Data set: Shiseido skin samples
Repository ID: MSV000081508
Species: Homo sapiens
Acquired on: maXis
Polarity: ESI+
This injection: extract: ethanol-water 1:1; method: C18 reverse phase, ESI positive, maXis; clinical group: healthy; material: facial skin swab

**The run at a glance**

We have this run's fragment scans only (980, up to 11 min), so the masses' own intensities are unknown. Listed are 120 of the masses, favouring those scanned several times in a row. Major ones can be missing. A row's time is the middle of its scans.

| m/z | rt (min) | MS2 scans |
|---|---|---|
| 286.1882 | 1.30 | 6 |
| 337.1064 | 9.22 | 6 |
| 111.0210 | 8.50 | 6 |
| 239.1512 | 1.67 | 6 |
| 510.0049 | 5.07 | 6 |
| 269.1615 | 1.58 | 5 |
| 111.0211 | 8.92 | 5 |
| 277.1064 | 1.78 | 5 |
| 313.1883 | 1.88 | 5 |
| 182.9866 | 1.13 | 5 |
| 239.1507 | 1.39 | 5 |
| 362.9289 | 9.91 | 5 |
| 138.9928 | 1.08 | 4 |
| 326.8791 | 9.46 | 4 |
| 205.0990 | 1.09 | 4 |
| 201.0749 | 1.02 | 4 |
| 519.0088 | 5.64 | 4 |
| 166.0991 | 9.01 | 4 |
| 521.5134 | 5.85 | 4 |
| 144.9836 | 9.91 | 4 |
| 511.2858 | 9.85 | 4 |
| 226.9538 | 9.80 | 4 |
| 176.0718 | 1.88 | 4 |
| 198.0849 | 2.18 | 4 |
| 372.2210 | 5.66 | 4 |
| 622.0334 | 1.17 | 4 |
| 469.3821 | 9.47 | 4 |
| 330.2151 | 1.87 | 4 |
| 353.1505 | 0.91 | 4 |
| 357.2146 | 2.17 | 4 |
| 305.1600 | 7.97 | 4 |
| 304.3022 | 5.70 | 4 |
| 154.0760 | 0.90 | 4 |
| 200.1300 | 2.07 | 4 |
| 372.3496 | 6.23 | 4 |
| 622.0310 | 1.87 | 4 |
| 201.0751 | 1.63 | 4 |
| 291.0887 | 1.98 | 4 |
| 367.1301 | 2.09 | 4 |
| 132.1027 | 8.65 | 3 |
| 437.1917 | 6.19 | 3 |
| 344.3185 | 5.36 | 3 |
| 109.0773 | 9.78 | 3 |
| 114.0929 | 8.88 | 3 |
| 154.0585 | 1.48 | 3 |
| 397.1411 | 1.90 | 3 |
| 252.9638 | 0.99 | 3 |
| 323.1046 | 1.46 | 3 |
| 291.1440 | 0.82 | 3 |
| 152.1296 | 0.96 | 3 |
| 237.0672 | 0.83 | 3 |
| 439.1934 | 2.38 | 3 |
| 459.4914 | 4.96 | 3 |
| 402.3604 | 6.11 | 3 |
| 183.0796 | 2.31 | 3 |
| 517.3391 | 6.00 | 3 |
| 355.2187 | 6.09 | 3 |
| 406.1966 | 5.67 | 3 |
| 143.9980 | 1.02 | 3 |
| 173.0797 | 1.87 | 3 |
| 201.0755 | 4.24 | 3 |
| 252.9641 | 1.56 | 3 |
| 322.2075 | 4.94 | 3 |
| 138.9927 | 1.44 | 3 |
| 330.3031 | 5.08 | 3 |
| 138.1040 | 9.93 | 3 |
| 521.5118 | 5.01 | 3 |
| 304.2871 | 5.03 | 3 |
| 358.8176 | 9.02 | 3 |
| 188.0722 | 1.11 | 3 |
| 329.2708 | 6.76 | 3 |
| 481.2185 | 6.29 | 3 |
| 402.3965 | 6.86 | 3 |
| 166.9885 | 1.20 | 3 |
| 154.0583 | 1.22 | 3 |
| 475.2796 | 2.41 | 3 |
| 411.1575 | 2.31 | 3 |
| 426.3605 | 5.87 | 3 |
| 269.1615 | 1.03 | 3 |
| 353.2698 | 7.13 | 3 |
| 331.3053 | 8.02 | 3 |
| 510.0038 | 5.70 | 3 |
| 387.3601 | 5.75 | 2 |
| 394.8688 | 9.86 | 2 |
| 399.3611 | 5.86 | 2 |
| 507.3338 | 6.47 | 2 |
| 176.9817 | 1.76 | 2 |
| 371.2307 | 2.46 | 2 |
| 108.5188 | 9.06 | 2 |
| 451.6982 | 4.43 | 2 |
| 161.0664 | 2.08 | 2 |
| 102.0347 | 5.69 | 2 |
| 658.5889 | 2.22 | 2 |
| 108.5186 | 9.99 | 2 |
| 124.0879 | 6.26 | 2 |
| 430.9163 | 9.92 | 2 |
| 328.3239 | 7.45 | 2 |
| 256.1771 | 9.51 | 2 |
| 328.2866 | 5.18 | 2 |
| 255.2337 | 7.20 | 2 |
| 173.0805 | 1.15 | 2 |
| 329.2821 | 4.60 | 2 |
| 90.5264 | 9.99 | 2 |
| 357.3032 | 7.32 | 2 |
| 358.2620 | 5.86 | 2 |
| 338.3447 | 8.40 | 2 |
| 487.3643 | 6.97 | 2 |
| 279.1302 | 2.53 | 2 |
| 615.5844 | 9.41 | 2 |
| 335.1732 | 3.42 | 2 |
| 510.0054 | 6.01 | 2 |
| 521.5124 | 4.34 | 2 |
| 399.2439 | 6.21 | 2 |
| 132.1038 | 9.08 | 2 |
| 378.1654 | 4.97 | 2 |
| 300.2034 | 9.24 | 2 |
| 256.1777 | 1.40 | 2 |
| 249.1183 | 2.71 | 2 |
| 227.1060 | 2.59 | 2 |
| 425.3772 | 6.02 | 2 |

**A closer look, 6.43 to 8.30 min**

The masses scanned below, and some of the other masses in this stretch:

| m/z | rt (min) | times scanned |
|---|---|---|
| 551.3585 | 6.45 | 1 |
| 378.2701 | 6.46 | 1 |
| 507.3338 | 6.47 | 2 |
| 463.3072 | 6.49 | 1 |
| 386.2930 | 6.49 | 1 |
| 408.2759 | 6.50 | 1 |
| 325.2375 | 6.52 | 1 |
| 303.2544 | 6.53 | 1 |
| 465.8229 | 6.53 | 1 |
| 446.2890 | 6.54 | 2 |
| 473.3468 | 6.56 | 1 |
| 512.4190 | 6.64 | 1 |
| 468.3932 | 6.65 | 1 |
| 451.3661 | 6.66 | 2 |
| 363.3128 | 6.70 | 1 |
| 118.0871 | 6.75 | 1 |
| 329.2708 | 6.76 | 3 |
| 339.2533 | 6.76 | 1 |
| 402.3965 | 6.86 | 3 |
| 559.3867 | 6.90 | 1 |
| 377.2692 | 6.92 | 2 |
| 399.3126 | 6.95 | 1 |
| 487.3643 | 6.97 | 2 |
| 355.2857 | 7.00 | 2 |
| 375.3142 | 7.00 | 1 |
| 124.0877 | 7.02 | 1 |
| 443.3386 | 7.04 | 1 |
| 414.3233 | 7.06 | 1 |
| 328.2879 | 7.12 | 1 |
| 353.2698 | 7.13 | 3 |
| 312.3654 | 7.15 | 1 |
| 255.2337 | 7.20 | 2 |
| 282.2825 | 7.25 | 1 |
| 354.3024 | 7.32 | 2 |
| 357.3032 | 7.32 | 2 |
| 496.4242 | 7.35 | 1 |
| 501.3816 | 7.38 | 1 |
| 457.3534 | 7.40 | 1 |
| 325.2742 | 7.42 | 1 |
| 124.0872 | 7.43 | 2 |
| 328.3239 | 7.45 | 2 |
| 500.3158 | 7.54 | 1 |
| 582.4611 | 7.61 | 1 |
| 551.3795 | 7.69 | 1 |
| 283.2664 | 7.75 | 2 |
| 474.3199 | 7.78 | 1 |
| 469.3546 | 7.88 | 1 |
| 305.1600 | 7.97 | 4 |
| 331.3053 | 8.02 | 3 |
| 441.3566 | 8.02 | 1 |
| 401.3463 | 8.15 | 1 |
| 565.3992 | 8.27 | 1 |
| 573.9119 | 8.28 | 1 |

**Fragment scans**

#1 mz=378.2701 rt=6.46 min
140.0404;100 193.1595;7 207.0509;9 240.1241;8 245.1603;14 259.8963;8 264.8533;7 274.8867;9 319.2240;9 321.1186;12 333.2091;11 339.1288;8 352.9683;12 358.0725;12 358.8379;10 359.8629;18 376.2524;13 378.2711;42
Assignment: Tentative composition C19H40NO4S+. A better scan would help confirm this. Much of the strong signal is not assigned to this ion.

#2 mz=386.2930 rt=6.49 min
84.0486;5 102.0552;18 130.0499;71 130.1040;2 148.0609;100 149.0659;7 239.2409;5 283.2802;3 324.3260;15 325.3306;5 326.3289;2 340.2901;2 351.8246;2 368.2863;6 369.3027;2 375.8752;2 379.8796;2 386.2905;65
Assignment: Ion formula C21H40NO5+; adduct and structure open. (p = 0.96). Class: Carboxylic acids and derivatives. A better scan would help confirm this.
Possible structures for C21H39NO5 [M+H]+ (probability):
N-Palmitoyl glutamic acid, CCCCCCCCCCCCCCCC(=O)NC(CCC(=O)O)C(=O)O, p=18%
something else, p=82%
Fragment ions:
386.2905 C21H40NO5+ precursor
148.0609 C5H10NO4+
130.0499 C5H8NO3+
102.0552 C4H8NO2+

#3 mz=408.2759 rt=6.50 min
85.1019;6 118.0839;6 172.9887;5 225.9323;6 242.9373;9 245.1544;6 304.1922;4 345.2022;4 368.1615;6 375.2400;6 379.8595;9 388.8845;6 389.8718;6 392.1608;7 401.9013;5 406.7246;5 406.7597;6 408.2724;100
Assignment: Tentative composition C21H39NNaO5+. Another ion of the same compound would help confirm this.

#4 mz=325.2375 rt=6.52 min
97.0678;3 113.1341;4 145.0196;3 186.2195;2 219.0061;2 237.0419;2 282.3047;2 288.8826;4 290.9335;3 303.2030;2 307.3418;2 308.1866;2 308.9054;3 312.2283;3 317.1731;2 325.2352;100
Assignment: Ion formula C17H34NaO4+; adduct and structure open. Another ion of the same compound would help confirm this.

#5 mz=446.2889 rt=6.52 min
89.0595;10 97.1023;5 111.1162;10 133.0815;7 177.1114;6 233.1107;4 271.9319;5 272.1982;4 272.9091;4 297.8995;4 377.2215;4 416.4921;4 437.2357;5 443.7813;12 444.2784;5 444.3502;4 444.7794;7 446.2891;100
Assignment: Fragments with one fitting formula: 111.1162 C8H15+, 97.1023 C7H13+, 89.0595 C4H9O2+. Commonly read as 89.0595 (polyethylene glycol unit), though other structures fit.

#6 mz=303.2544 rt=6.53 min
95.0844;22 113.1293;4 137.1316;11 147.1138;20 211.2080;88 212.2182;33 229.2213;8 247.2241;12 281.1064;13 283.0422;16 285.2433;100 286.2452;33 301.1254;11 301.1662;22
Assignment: Likely the lipid MG 14:0 (C17H34O4, [M+H]+). A better scan would help confirm this. (p = 0.83).
Fragment ions:
285.2433 C17H33O3+
247.2241 C14H31O3+
211.2080 C14H27O+
137.1316 C10H17+
95.0844 C7H11+

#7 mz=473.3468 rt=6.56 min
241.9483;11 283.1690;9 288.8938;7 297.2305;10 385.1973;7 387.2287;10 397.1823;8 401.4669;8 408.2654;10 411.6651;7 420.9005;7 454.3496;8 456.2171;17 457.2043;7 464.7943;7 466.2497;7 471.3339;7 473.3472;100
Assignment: Tentative composition C24H50NaO7+. Another ion of the same compound would help confirm this.

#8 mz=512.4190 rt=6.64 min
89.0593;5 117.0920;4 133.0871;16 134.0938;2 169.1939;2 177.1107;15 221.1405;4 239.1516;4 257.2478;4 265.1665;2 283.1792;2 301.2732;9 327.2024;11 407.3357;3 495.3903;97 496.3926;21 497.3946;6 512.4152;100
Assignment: [M+NH4]+ of C26H54O8; a weak lead is Dodecylheptaglycol, CCCCCCCCCCCCOCCOCCOCCOCCOCCOCCOCCO or something close to it. (p = 0.68). Class: Organooxygen compounds.
Fragment ions:
512.4152 C26H58NO8+ precursor
495.3903 C26H55O8+
327.2024 C14H31O8+
257.2478 C16H33O2+
177.1107 C8H17O4+
133.0871 C6H13O3+
117.0920 C6H13O2+
89.0593 C4H9O2+

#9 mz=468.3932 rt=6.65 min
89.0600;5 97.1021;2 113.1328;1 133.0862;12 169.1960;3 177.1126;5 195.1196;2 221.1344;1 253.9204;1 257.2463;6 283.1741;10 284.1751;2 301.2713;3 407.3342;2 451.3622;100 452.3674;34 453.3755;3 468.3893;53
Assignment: Likely Hexaethylene glycol monododecyl ether, CCCCCCCCCCCCOCCOCCOCCOCCOCCOCCO or a close isomer (C24H50O7, [M+NH4]+). (p = 0.70).
Fragment ions:
468.3893 C24H54NO7+ precursor
451.3622 C24H51O7+
283.1741 C12H27O7+
257.2463 C16H33O2+

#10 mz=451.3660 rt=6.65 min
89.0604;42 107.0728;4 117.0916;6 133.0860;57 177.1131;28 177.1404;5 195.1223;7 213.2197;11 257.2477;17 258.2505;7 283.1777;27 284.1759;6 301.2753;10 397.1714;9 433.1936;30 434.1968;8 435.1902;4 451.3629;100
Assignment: Appears at about the same time as scan 9, and the two masses fit one molecule, C24H50O7, as [M+NH4]+ there and [M+H]+ here. That would make the ion C24H51O7+.
Fragment ions:
451.3629 C24H51O7+ precursor
301.2753 C18H37O3+
283.1777 C12H27O7+
257.2477 C16H33O2+
213.2197 C14H29O+
195.1223 C8H19O5+
117.0916 C6H13O2+

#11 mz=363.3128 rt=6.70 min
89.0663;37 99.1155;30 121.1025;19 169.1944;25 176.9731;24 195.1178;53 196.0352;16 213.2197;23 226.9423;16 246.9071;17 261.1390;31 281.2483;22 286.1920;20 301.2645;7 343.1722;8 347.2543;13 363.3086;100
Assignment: Ion formula C20H43O5+; adduct and structure open. A better scan would help confirm this.

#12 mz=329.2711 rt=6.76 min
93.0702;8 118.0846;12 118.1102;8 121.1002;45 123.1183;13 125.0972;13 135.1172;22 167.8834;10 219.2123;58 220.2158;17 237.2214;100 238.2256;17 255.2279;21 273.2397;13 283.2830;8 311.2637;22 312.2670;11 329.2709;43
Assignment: Likely the lipid MG 16:1 (C19H36O4, [M+H]+). (p = 0.79).
Fragment ions:
329.2709 C19H37O4+ precursor
273.2397 C16H33O3+
237.2214 C16H29O+
219.2123 C16H27+
135.1172 C10H15+
125.0972 C8H13O+
123.1183 C9H15+
121.1002 C9H13+
93.0702 C7H9+

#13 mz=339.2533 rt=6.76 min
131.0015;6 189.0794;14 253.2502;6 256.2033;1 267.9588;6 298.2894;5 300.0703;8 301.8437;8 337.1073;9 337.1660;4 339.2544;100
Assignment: Tentative composition C18H36NaO4+. Another ion of the same compound would help confirm this.

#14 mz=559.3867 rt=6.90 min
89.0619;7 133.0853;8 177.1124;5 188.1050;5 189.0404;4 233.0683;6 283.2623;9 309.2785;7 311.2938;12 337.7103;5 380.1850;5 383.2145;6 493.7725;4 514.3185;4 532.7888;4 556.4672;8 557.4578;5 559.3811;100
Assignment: [M+Na]+ of C28H56O9; a weak lead is CCCCCCCCCCCCCC(=O)OCCOCCOCCOCCOCCOCCOCCO or something close to it. Another ion of the same compound would help confirm this. (p = 0.60).
Fragment ions:
559.3811 C28H56NaO9+ precursor
311.2938 C20H39O2+
283.2623 C18H35O2+
233.0683 C9H13O7+
189.0404 C7H9O6+
177.1124 C8H17O4+
133.0853 C6H13O3+

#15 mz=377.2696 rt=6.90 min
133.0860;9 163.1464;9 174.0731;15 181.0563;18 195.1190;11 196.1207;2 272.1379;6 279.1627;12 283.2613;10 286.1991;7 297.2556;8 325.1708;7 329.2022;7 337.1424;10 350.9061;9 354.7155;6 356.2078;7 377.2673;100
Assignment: Tentative composition C21H38NaO4+. Another ion of the same compound would help confirm this.

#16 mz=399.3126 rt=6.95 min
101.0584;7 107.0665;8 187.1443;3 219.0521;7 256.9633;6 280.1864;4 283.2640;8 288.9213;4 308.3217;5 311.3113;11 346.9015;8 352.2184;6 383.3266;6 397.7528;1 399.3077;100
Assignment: Ion formula C21H44NaO5+; adduct and structure open. Another ion of the same compound would help confirm this.

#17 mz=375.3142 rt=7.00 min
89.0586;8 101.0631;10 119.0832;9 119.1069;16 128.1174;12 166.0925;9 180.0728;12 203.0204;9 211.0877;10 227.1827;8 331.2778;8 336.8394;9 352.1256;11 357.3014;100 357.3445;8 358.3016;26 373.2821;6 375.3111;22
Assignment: Losses from the precursor: H2O to 357.3014. Fragments with one fitting formula: 119.1069 C6H15O2+, 89.0586 C4H9O2+. Tentative formulas, best first: C21H43O5+ 0.30; C22H39N4O+ 0.08.

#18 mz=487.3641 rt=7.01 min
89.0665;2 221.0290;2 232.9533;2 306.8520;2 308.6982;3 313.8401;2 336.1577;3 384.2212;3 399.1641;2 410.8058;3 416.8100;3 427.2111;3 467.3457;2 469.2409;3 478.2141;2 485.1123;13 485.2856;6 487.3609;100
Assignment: Tentative composition C25H52NaO7+. Another ion of the same compound would help confirm this.

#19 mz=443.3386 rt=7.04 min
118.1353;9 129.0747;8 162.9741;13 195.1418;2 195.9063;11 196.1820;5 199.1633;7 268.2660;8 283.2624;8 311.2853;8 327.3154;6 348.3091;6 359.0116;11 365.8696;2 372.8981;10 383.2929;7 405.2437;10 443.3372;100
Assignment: Ion formula C23H48NaO6+; adduct and structure open. Another ion of the same compound would help confirm this.

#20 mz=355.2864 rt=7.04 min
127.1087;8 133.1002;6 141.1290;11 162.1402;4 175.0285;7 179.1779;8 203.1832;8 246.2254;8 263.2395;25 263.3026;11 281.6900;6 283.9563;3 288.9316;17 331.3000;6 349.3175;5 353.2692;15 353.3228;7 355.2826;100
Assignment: Ion formula C21H39O4+; adduct and structure open. A better scan would help confirm this.

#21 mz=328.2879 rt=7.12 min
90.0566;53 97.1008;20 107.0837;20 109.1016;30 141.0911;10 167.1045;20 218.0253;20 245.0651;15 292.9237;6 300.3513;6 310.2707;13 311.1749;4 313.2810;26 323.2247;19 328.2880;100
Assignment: Ion formula C19H38NO3+; adduct and structure open. A better scan would help confirm this.

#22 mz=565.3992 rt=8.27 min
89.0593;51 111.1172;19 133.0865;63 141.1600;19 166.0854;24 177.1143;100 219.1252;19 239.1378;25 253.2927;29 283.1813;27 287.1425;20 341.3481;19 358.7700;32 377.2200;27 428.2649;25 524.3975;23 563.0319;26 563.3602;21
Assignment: Fragments with one fitting formula: 111.1172 C8H15+, 89.0593 C4H9O2+. Commonly read as 89.0593 (polyethylene glycol unit), though other structures fit.

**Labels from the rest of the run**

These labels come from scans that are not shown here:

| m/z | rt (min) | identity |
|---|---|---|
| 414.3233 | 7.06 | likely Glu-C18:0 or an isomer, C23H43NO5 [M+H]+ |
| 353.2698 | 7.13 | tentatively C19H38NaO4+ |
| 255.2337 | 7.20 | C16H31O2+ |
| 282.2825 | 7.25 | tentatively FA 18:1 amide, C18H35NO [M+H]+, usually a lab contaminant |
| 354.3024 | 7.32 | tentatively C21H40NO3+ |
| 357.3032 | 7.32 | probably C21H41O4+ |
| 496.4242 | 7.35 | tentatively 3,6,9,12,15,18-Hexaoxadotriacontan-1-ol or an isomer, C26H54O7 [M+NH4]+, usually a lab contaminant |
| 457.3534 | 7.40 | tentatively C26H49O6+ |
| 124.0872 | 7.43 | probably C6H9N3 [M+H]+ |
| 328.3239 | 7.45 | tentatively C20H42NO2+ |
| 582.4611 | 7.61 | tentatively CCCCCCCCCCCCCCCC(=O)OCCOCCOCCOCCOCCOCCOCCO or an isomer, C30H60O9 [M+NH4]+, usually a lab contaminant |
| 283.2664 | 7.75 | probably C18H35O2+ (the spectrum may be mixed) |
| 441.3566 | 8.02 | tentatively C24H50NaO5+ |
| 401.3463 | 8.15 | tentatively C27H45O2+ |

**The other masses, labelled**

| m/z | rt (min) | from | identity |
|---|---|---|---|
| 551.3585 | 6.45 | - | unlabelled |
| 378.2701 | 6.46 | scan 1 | tentatively C19H40NO4S+ (the spectrum may be mixed) |
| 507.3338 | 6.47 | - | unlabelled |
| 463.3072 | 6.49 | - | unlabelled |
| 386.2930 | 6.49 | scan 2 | probably C21H40NO5+ |
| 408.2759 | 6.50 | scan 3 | tentatively C21H39NNaO5+ |
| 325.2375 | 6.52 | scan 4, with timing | probably [M+Na]+ of the molecule that gives 303.2544 (likely MG 14:0) |
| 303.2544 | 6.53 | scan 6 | likely MG 14:0, C17H34O4 [M+H]+ |
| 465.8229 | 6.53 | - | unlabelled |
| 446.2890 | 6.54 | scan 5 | unlabelled |
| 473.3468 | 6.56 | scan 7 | tentatively C24H50NaO7+ |
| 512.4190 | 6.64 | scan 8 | tentatively Dodecylheptaglycol or an isomer, C26H54O8 [M+NH4]+, usually a lab contaminant |
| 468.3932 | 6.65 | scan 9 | likely Hexaethylene glycol monododecyl ether or an isomer, C24H50O7 [M+NH4]+, usually a lab contaminant |
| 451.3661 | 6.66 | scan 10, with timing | probably [M+H]+ of the molecule that gives 468.3932 (likely Hexaethylene glycol monododecyl ether or an isomer), usually a lab contaminant |
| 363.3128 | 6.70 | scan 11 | probably C20H43O5+ |
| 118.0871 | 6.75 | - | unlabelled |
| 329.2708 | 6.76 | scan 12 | likely MG 16:1, C19H36O4 [M+H]+ |
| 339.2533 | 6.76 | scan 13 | tentatively C18H36NaO4+ |
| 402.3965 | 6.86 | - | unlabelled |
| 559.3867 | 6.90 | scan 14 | tentatively CCCCCCCCCCCCCC(=O)OCCOCCOCCOCCOCCOCCOCCO or an isomer, C28H56O9 [M+Na]+, usually a lab contaminant |
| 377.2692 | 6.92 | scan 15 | tentatively C21H38NaO4+ |
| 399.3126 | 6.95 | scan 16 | probably C21H44NaO5+ |
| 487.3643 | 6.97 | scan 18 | tentatively C25H52NaO7+ |
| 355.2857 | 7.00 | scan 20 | probably C21H39O4+ |
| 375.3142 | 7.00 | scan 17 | unlabelled |
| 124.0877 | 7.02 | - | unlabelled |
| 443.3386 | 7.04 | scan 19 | probably C23H48NaO6+ |
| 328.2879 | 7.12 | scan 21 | probably C19H38NO3+ |
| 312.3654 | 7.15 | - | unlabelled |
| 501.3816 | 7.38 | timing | probably [M+Na]+ of the molecule that gives 496.4242 (tentatively 3,6,9,12,15,18-Hexaoxadotriacontan-1-ol or an isomer), usually a lab contaminant |
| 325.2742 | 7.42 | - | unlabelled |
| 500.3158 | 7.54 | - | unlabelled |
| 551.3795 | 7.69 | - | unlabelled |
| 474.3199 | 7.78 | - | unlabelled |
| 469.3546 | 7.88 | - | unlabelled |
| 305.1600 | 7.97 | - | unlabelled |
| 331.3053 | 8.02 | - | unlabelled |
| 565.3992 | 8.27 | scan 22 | unlabelled |
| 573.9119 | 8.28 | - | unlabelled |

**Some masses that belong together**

- At 6.53 min, 2 masses probably come from one molecule, likely MG 14:0 (C17H34O4): 303.2544 [M+H]+ and 325.2375 [M+Na]+.
- At 6.65 min, 2 masses probably come from one molecule, likely Hexaethylene glycol monododecyl ether or an isomer (C24H50O7), usually a lab contaminant: 468.3932 [M+NH4]+ and 451.3661 [M+H]+.
- At 7.35 min, 2 masses probably come from one molecule, tentatively 3,6,9,12,15,18-Hexaoxadotriacontan-1-ol or an isomer (C26H54O7), usually a lab contaminant: 496.4242 [M+NH4]+ and 501.3816 [M+Na]+.